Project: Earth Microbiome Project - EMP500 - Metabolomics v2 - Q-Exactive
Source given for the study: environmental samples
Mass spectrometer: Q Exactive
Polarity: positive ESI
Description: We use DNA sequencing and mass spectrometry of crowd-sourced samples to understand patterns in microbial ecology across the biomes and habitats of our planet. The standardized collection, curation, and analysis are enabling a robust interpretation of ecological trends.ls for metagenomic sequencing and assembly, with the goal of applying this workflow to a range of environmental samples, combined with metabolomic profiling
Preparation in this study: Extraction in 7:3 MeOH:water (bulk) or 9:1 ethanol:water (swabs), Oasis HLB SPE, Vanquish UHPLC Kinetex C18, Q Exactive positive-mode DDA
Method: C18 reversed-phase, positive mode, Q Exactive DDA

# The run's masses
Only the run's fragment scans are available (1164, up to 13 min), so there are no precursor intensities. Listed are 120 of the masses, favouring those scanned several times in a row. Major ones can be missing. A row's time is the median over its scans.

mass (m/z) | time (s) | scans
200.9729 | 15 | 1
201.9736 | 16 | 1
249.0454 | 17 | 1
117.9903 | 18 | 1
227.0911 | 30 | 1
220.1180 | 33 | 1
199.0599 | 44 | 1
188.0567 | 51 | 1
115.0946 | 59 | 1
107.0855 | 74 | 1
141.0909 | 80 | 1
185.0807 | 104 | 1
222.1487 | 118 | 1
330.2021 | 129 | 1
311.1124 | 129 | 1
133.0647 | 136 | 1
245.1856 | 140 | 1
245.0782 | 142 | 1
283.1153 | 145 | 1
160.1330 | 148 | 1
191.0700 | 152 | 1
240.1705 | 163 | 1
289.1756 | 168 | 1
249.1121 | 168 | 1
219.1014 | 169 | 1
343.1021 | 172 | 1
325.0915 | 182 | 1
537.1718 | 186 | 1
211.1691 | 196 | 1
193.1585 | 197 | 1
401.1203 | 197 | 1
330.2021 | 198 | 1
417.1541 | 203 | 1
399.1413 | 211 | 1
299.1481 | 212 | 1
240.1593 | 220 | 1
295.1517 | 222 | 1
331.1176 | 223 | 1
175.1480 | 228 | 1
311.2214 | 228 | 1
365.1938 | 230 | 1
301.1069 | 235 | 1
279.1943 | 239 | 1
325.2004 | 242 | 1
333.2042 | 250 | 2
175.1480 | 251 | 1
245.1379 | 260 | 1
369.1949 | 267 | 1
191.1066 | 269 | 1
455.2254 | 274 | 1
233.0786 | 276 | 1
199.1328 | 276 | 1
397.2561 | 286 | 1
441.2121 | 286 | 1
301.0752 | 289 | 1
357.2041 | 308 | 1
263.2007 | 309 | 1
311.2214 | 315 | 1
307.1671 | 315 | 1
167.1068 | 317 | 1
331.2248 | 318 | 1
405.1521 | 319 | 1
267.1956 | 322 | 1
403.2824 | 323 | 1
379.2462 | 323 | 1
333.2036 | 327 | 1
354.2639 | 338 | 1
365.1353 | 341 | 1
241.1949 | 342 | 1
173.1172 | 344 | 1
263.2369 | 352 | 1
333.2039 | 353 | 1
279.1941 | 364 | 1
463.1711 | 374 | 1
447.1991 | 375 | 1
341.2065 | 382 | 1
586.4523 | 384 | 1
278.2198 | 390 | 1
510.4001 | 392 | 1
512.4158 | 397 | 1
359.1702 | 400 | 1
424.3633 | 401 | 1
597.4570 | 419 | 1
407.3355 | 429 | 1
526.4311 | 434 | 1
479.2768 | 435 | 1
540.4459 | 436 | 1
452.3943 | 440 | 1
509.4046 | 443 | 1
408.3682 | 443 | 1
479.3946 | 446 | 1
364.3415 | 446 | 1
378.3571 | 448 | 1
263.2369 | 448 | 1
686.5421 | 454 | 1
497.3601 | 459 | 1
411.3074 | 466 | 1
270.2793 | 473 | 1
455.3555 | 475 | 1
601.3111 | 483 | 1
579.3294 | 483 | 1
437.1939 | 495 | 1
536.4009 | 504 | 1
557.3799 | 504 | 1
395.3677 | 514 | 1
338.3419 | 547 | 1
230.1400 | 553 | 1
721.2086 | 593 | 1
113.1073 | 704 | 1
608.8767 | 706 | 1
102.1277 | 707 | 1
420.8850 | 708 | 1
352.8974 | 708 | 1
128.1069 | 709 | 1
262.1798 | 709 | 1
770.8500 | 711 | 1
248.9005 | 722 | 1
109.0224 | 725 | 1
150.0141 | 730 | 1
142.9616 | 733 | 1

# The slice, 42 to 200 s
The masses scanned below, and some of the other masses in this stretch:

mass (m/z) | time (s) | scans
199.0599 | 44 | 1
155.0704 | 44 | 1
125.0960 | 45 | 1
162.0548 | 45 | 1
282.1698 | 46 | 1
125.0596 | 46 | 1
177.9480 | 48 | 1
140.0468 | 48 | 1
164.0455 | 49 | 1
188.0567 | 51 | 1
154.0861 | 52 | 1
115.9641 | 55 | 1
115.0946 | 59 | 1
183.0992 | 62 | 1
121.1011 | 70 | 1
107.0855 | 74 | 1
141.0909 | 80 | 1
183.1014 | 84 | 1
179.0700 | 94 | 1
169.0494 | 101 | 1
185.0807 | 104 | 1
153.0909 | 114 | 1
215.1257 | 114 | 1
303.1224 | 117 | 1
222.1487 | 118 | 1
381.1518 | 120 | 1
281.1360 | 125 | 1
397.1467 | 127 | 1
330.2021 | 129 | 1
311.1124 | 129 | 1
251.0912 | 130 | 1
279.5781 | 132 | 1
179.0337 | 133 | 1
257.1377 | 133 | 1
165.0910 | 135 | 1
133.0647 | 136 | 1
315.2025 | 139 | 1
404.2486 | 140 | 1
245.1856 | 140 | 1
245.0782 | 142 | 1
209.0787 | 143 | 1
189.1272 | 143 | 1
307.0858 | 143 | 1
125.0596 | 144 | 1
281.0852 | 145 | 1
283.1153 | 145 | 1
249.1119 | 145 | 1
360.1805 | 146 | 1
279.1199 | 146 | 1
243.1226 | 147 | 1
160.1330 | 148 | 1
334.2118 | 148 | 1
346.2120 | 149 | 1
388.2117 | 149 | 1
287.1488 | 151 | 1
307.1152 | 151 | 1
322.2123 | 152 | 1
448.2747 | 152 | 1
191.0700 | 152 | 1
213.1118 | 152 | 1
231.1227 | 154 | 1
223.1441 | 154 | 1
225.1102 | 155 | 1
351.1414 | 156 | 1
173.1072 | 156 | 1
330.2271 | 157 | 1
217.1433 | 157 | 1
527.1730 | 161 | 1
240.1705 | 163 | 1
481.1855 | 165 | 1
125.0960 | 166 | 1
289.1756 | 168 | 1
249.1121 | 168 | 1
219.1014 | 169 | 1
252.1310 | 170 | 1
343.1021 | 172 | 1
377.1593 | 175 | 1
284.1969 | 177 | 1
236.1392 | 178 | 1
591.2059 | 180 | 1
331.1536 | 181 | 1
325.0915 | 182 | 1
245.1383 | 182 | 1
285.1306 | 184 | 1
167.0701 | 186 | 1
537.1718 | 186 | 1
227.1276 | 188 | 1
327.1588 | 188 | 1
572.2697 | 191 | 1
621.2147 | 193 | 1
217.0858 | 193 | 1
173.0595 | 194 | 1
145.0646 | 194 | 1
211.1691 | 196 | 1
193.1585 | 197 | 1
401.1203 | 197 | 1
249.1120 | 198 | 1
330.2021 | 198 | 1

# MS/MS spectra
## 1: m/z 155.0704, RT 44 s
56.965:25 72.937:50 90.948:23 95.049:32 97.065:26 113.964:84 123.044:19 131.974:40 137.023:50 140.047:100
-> The ion is C8H11O3+. Possibly formed in the source. Much of the strong signal is not assigned to this ion.

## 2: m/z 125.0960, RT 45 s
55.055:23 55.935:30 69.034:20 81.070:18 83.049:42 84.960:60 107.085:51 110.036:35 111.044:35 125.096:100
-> C8H13O+; most likely C8H12O as [M+H]+. No structure assigned.
Peak assignments:
- m/z 125.096 precursor
- m/z 107.085 C8H11+ (loss of H2O)
- m/z 83.049 C5H7O+ (loss of C3H6)
- m/z 81.070 C6H9+ (loss of C2H4O)
- m/z 69.034 C4H5O+ (loss of C4H8)
- m/z 55.055 C4H7+ (loss of C4H6O)

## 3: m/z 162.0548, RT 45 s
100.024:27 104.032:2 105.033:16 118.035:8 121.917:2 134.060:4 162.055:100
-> Tentative composition C9H8NO2+.

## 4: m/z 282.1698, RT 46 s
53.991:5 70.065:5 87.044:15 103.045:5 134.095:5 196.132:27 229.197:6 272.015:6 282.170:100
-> Candidate ion formulas, none certain: C15H24NO4+ 0.50. If C15H24NO4+: fragments: 196.132 C11H18NO2+, 87.044 C4H7O2+, 70.065 C4H8N+.

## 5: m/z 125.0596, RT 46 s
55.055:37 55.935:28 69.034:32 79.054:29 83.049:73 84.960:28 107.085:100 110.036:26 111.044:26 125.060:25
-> C7H9O2+; most likely C7H8O2 as [M+H]+. No structure assigned.
Peak assignments:
- m/z 125.060 precursor
- m/z 111.044 C6H7O2+ (loss of CH2)
- m/z 110.036 C6H6O2+•
- m/z 83.049 C5H7O+ (loss of C2H2O)
- m/z 79.054 C6H7+ (loss of CH2O2)
- m/z 69.034 C4H5O+ (loss of C3H4O)
- m/z 55.055 C4H7+ (loss of C3H2O2)

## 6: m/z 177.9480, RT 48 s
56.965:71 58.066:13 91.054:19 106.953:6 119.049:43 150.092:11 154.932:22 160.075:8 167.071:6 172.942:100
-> Reads as inorganic or metal-containing ion. This scan alone may not settle the call.

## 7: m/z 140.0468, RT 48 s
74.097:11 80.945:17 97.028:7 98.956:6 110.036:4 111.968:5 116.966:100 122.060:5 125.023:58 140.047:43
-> By mass alone: 125.023 C6H5O3+, 97.028 C5H5O2+.

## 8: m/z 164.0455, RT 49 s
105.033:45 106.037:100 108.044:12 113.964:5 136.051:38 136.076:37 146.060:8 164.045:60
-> C7H6N3O2+; most likely C7H5N3O2 as [M+H]+. No structure assigned.

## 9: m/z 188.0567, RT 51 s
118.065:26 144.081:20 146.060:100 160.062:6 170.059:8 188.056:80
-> By mass alone: 160.062 C7H6N5+, 118.065 C8H8N+.

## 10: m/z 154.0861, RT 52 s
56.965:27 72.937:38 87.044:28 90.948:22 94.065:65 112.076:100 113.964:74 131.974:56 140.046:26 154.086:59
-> The ion is C8H12NO2+.

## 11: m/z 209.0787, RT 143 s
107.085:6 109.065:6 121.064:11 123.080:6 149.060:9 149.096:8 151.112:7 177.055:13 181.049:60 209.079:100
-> By mass alone: 123.080 C8H11O+, 109.065 C7H9O+, 107.085 C8H11+.

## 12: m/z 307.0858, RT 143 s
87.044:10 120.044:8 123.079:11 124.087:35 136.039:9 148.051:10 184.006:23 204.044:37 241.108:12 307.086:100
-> Likely Cc1cc(C)nc(NS(=O)(=O)c2ccc(NC=O)cc2)n1 (C13H14N4O3S, [M+H]+). Class: Benzene and substituted derivatives.
Candidates for C13H14N4O3S [M+H]+, with the chance of each:
- Cc1cc(C)nc(NS(=O)(=O)c2ccc(NC=O)cc2)n1 0.73
- not listed 0.27
Peak assignments:
- m/z 307.086 precursor
- m/z 241.108 C13H13N4O+ (loss of H2O2S)
- m/z 204.044 C6H10N3O3S+
- m/z 184.006 C7H6NO3S+ (*S(=O)(=O)c1ccc(NC=O)cc1)
- m/z 148.051 C7H6N3O+
- m/z 136.039 C7H6NO2+
- m/z 124.087 C6H10N3+ (*Nc1nc(C)cc(C)n1)
- m/z 123.079 C6H9N3+•
- m/z 120.044 C7H6NO+ (*c1ccc(NC=O)cc1)
- m/z 87.044 C4H7O2+

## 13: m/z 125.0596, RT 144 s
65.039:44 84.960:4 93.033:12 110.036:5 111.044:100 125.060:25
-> The ion is C7H9O2+. Class: Phenols. Possibly formed in the source.
Peak assignments:
- m/z 125.060 precursor
- m/z 111.044 C6H7O2+ (loss of CH2)
- m/z 93.033 C6H5O+ (loss of CH4O)
- m/z 65.039 C5H5+ (loss of C2H4O2)

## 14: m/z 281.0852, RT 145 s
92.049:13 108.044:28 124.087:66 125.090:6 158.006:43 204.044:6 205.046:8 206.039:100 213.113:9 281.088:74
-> By mass alone: 124.087 C6H10N3+.

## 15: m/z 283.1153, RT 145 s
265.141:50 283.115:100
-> The ion is C12H20NaO6+. This scan alone may not settle the call.

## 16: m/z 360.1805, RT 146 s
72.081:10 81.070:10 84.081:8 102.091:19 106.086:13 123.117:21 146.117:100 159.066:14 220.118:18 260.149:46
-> Tentative composition C20H26NO5+.
Peak assignments:
- m/z 260.149 C12H22NO5+
- m/z 220.118 C9H18NO5+
- m/z 159.066 C7H11O4+
- m/z 146.117 C7H16NO2+
- m/z 123.117 C9H15+
- m/z 106.086 C4H12NO2+
- m/z 102.091 C5H12NO+
- m/z 84.081 C5H10N+
- m/z 81.070 C6H9+
- m/z 72.081 C4H10N+

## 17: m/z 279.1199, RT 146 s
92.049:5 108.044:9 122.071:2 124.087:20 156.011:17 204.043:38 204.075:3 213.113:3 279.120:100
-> Tentative composition C13H20NaO5+. Another ion of the same compound would help confirm this.

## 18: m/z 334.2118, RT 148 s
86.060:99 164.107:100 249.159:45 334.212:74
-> C18H28N3O3+; most likely C18H27N3O3 as [M+H]+. No structure assigned.
Peak assignments:
- m/z 334.212 precursor
- m/z 249.159 C14H21N2O2+ (loss of C4H7NO)
- m/z 164.107 C10H14NO+
- m/z 86.060 C4H8NO+

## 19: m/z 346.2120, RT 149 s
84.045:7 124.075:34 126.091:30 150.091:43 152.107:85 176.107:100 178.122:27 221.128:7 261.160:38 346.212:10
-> Tentative composition C19H28N3O3+.
Peak assignments:
- m/z 346.212 precursor
- m/z 261.160 C15H21N2O2+ (loss of C4H7NO)
- m/z 221.128 C12H17N2O2+
- m/z 178.122 C11H16NO+
- m/z 176.107 C11H14NO+
- m/z 152.107 C9H14NO+
- m/z 150.091 C9H12NO+
- m/z 126.091 C7H12NO+
- m/z 124.075 C7H10NO+
- m/z 84.045 C4H6NO+

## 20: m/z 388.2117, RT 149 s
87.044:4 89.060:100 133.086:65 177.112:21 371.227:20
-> Tentative composition C22H30NO5+.
Peak assignments:
- m/z 87.044 C4H7O2+

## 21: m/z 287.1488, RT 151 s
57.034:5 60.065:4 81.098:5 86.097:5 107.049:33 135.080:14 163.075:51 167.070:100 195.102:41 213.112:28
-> [M+H]+ of C14H22O6; best candidate, uncertain: COc1cc(CCCO)cc(OC)c1OC(CO)CO.
Candidates for C14H22O6 [M+H]+, with the chance of each:
- COc1cc(CCCO)cc(OC)c1OC(CO)CO 0.67
- not listed 0.33
Peak assignments:
- m/z 213.112 C11H17O4+ (loss of C3H6O2)
- m/z 195.102 C11H15O3+ (loss of C3H8O3)
- m/z 167.070 C9H11O3+
- m/z 135.080 C9H11O+
- m/z 107.049 C7H7O+
- m/z 57.034 C3H5O+

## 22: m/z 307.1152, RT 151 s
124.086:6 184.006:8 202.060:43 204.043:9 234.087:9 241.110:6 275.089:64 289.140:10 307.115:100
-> Tentative composition C14H20NaO6+. This scan alone may not settle the call.
Peak assignments:
- m/z 307.115 precursor
- m/z 275.089 C13H16NaO5+ (loss of CH4O)
- m/z 234.087 C11H15NaO4+•
- m/z 202.060 C10H11NaO3+•

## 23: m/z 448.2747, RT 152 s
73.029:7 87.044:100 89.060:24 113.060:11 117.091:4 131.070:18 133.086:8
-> Tentative composition C18H42NO11+.
Peak assignments:
- m/z 133.086 C6H13O3+
- m/z 131.070 C6H11O3+
- m/z 117.091 C6H13O2+
- m/z 113.060 C6H9O2+
- m/z 89.060 C4H9O2+
- m/z 87.044 C4H7O2+
- m/z 73.029 C3H5O2+

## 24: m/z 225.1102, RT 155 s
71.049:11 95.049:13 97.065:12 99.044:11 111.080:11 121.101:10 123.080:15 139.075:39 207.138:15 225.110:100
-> Tentative composition C10H18NaO4+. The call may need more than this one scan.
Peak assignments:
- m/z 225.110 precursor
- m/z 139.075 C8H11O2+
- m/z 123.080 C8H11O+
- m/z 121.101 C9H13+
- m/z 111.080 C7H11O+
- m/z 99.044 C5H7O2+
- m/z 97.065 C6H9O+
- m/z 95.049 C6H7O+
- m/z 71.049 C4H7O+

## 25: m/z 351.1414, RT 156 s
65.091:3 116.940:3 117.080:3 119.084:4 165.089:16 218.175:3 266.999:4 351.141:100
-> The ion is C16H24NaO7+. Another ion of the same compound would help confirm this.

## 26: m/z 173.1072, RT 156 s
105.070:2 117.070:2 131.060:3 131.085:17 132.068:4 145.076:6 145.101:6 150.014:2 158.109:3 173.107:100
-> Tentative composition C11H13N2+.
Peak assignments:
- m/z 173.107 precursor
- m/z 145.076 C9H9N2+ (loss of C2H4)
- m/z 132.068 C8H8N2+•
- m/z 131.085 C10H11+ (loss of CH2N2)
- m/z 131.060 C8H7N2+ (loss of C3H6)
- m/z 117.070 C9H9+ (loss of C2H4N2)
- m/z 105.070 C8H9+ (loss of C3H4N2)

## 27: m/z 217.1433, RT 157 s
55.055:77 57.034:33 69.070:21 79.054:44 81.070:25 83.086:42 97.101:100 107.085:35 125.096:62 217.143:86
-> A weak lead: MG 8:0;O, C11H22O5, [M+H-H2O]+.
Peak assignments:
- m/z 217.143 precursor
- m/z 125.096 C8H13O+ (loss of C3H8O3)
- m/z 107.085 C8H11+
- m/z 97.101 C7H13+
- m/z 83.086 C6H11+
- m/z 81.070 C6H9+
- m/z 79.054 C6H7+
- m/z 69.070 C5H9+
- m/z 57.034 C3H5O+
- m/z 55.055 C4H7+

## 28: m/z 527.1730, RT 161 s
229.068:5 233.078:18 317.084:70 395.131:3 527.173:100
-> C22H32NaO13+; most likely C22H32O13 as [M+Na]+. No structure assigned.
Candidates for C22H32O13 [M+Na]+, with the chance of each:
- CCC(=O)c1cc(OC)c(OC2OC(COC3OCC(O)(CO)C3O)C(O)C(O)C2O)c(OC)c1 (in silico) 0.15
- COc1cc(C=CCO)cc(OC)c1OC1OC(COC2OCC(O)(CO)C2O)C(O)C(O)C1O 0.04
- CCC(=O)c1cc(OC)c(OC2OC(COC3(O)COCC3(O)CO)C(O)C(O)C2O)c(OC)c1 (in silico) 0.03
- not listed 0.78
Peak assignments:
- m/z 527.173 precursor
- m/z 395.131 C17H24NaO9+
- m/z 317.084 C11H18NaO9+
- m/z 233.078 C11H14NaO4+
- m/z 229.068 C8H14NaO6+

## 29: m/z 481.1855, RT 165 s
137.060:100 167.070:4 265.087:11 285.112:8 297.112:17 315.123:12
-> Tentative composition C27H29O8+.
Peak assignments:
- m/z 315.123 C18H19O5+
- m/z 297.112 C18H17O4+
- m/z 285.112 C17H17O4+
- m/z 265.087 C17H13O3+
- m/z 167.070 C9H11O3+
- m/z 137.060 C8H9O2+

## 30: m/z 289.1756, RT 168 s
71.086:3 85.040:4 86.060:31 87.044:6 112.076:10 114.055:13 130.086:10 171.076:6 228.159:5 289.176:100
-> The ion is C13H25N2O5+.
Peak assignments:
- m/z 289.176 precursor
- m/z 228.159 C12H22NO3+ (loss of CH3NO2)
- m/z 171.076 C7H11N2O3+
- m/z 130.086 C6H12NO2+
- m/z 114.055 C5H8NO2+
- m/z 112.076 C6H10NO+
- m/z 87.044 C4H7O2+
- m/z 86.060 C4H8NO+
- m/z 85.040 C3H5N2O+
- m/z 71.086 C5H11+

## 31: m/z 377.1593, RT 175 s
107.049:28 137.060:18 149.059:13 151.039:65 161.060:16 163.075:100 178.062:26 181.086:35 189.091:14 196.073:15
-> The ion is C20H25O7+.
Peak assignments:
- m/z 196.073 C10H12O4+•
- m/z 189.091 C12H13O2+
- m/z 181.086 C10H13O3+
- m/z 178.062 C10H10O3+•
- m/z 163.075 C10H11O2+
- m/z 161.060 C10H9O2+
- m/z 151.039 C8H7O3+
- m/z 149.059 C9H9O2+
- m/z 137.060 C8H9O2+
- m/z 107.049 C7H7O+

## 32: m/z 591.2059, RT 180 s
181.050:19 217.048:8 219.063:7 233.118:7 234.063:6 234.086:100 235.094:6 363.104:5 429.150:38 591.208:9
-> C27H36NaO13+; most likely C27H36O13 as [M+Na]+. No structure assigned.
Candidates for C27H36O13 [M+Na]+, with the chance of each:
- COc1cc(C(=O)C(CO)Oc2c(OC)cc(CCCO)cc2OC)ccc1OC1OC(CO)C(O)C(O)C1O (in silico) 0.19
- not listed 0.81
Peak assignments:
- m/z 591.208 precursor
- m/z 429.150 C21H26NaO8+
- m/z 363.104 C16H20NaO8+
- m/z 235.094 C11H16NaO4+
- m/z 234.086 C11H15NaO4+•
- m/z 233.118 C14H17O3+
- m/z 219.063 C10H12NaO4+
- m/z 217.048 C10H10NaO4+
- m/z 181.050 C9H9O4+

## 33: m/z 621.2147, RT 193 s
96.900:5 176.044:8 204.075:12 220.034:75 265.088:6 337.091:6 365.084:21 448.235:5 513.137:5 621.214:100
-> C28H38NaO14+; most likely C28H38O14 as [M+Na]+. No structure assigned. This scan alone may not settle the call.
Peak assignments:
- m/z 621.214 precursor
- m/z 365.084 C15H18NaO9+
- m/z 220.034 C9H9NaO5+•
- m/z 204.075 C10H13NaO3+•
- m/z 176.044 C8H9NaO3+•

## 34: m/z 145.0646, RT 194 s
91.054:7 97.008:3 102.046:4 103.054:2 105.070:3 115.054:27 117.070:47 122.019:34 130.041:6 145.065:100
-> The ion is C10H9O+.
Peak assignments:
- m/z 145.065 precursor
- m/z 130.041 C9H6O+•
- m/z 117.070 C9H9+ (loss of CO)
- m/z 115.054 C9H7+ (loss of CH2O)
- m/z 103.054 C8H7+ (loss of C2H2O)
- m/z 91.054 C7H7+ (loss of C3H2O)

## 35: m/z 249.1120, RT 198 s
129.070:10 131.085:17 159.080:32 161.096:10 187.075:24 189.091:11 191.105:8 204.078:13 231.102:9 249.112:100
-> The ion is C14H17O4+.
Peak assignments:
- m/z 249.112 precursor
- m/z 231.102 C14H15O3+ (loss of H2O)
- m/z 204.078 C12H12O3+•
- m/z 189.091 C12H13O2+ (loss of C2H4O2)
- m/z 187.075 C12H11O2+ (loss of C2H6O2)
- m/z 161.096 C11H13O+ (loss of C3H4O3)
- m/z 159.080 C11H11O+ (loss of C3H6O3)
- m/z 131.085 C10H11+
- m/z 129.070 C10H9+

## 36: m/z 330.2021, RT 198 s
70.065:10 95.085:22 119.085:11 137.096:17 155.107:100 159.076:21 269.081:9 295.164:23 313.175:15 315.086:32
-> [M+H]+ of C15H27N3O5; a weak lead is 5-(carbamoylamino)-2-(8-oxononanoylamino)pentanoic acid, CC(=O)CCCCCCC(=O)NC(CCCNC(N)=O)C(=O)O or something close to it.
Candidates for C15H27N3O5 [M+H]+, with the chance of each:
- 5-(carbamoylamino)-2-(8-oxononanoylamino)pentanoic acid, CC(=O)CCCCCCC(=O)NC(CCCNC(N)=O)C(=O)O 0.13
- not listed 0.87
Peak assignments:
- m/z 313.175 C15H25N2O5+ (loss of NH3)
- m/z 295.164 C15H23N2O4+ (loss of H2O + NH3)
- m/z 159.076 C6H11N2O3+
- m/z 155.107 C9H15O2+
- m/z 137.096 C9H13O+
- m/z 119.085 C9H11+
- m/z 95.085 C7H11+
- m/z 70.065 C4H8N+

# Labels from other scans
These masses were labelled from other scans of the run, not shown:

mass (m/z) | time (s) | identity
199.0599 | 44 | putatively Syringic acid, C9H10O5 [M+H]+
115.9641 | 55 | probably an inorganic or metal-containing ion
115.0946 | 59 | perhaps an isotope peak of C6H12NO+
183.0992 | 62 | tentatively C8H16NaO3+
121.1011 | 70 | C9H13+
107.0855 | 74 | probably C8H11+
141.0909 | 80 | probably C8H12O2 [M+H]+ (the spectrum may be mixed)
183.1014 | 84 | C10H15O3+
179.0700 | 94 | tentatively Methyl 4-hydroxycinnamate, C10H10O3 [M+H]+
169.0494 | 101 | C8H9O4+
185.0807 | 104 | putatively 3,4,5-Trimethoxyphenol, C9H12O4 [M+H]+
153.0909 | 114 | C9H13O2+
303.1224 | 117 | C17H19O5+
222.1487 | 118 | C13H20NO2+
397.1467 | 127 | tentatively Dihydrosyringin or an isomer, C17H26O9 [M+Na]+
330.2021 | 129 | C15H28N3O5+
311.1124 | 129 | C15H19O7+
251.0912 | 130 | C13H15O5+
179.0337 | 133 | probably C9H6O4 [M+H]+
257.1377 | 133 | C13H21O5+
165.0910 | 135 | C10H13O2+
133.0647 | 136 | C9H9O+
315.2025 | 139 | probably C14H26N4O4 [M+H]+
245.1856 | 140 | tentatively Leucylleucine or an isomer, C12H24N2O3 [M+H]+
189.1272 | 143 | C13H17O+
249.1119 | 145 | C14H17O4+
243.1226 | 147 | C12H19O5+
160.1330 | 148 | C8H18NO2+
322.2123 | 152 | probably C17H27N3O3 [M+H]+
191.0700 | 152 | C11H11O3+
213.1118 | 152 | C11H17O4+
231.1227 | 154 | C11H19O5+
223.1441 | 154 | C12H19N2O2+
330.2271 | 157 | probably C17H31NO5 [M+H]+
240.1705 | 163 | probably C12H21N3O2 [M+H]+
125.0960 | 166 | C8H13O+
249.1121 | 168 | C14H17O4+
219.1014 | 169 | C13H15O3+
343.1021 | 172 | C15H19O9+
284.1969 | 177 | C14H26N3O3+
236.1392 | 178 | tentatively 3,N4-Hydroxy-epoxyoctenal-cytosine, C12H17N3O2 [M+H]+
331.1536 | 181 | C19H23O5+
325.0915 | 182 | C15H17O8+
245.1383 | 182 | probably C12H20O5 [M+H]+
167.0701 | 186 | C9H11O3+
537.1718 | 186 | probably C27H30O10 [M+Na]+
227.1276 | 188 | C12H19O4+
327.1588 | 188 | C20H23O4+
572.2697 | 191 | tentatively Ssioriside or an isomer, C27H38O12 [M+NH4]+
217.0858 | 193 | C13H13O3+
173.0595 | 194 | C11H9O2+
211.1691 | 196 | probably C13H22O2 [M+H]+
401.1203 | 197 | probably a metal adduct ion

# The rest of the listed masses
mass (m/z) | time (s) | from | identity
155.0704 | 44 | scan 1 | probably C8H11O3+ (the spectrum may be mixed)
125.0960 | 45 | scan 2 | probably C8H12O [M+H]+
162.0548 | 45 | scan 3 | tentatively C9H8NO2+
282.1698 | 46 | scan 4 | unknown
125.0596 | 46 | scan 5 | probably C7H8O2 [M+H]+
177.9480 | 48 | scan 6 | probably an inorganic or metal-containing ion
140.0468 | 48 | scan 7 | unknown
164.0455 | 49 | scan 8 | probably C7H5N3O2 [M+H]+
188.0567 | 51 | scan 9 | unknown
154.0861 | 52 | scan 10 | probably C8H12NO2+
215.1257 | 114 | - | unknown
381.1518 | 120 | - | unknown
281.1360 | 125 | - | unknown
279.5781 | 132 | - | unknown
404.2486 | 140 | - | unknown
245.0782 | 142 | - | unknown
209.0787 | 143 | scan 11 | unknown
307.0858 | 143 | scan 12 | likely Cc1cc(C)nc(NS(=O)(=O)c2ccc(NC=O)cc2)n1, C13H14N4O3S [M+H]+
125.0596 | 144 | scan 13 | C7H9O2+
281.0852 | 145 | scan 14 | unknown
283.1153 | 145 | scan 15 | probably C12H20NaO6+
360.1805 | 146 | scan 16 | tentatively C20H26NO5+
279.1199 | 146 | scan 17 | tentatively C13H20NaO5+
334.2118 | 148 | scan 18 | probably C18H27N3O3 [M+H]+
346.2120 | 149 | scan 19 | tentatively C19H28N3O3+
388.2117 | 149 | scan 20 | tentatively C22H30NO5+
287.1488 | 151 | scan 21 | tentatively COc1cc(CCCO)cc(OC)c1OC(CO)CO, C14H22O6 [M+H]+
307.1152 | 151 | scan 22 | tentatively C14H20NaO6+
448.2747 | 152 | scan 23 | tentatively C18H42NO11+
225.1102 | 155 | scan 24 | tentatively C10H18NaO4+
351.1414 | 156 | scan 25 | probably C16H24NaO7+
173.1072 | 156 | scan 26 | tentatively C11H13N2+
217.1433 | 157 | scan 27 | tentatively MG 8:0;O, C11H22O5 [M+H-H2O]+
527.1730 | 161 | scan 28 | probably C22H32O13 [M+Na]+
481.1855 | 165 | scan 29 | tentatively C27H29O8+
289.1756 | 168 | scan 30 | C13H25N2O5+
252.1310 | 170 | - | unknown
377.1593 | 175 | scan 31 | C20H25O7+
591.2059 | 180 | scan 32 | probably C27H36O13 [M+Na]+
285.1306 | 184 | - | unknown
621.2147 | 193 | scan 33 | probably C28H38O14 [M+Na]+
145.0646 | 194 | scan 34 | C10H9O+
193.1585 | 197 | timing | probably [M+H-H2O]+ of the molecule that gives 211.1691 (C13H22O2)
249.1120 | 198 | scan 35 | C14H17O4+
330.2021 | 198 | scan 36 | tentatively 5-(carbamoylamino)-2-(8-oxononanoylamino)pentanoic acid or an isomer, C15H27N3O5 [M+H]+

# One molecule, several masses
- At 196 s, 2 masses probably come from one molecule, C13H22O2: 211.1691 [M+H]+ and 193.1585 [M+H-H2O]+.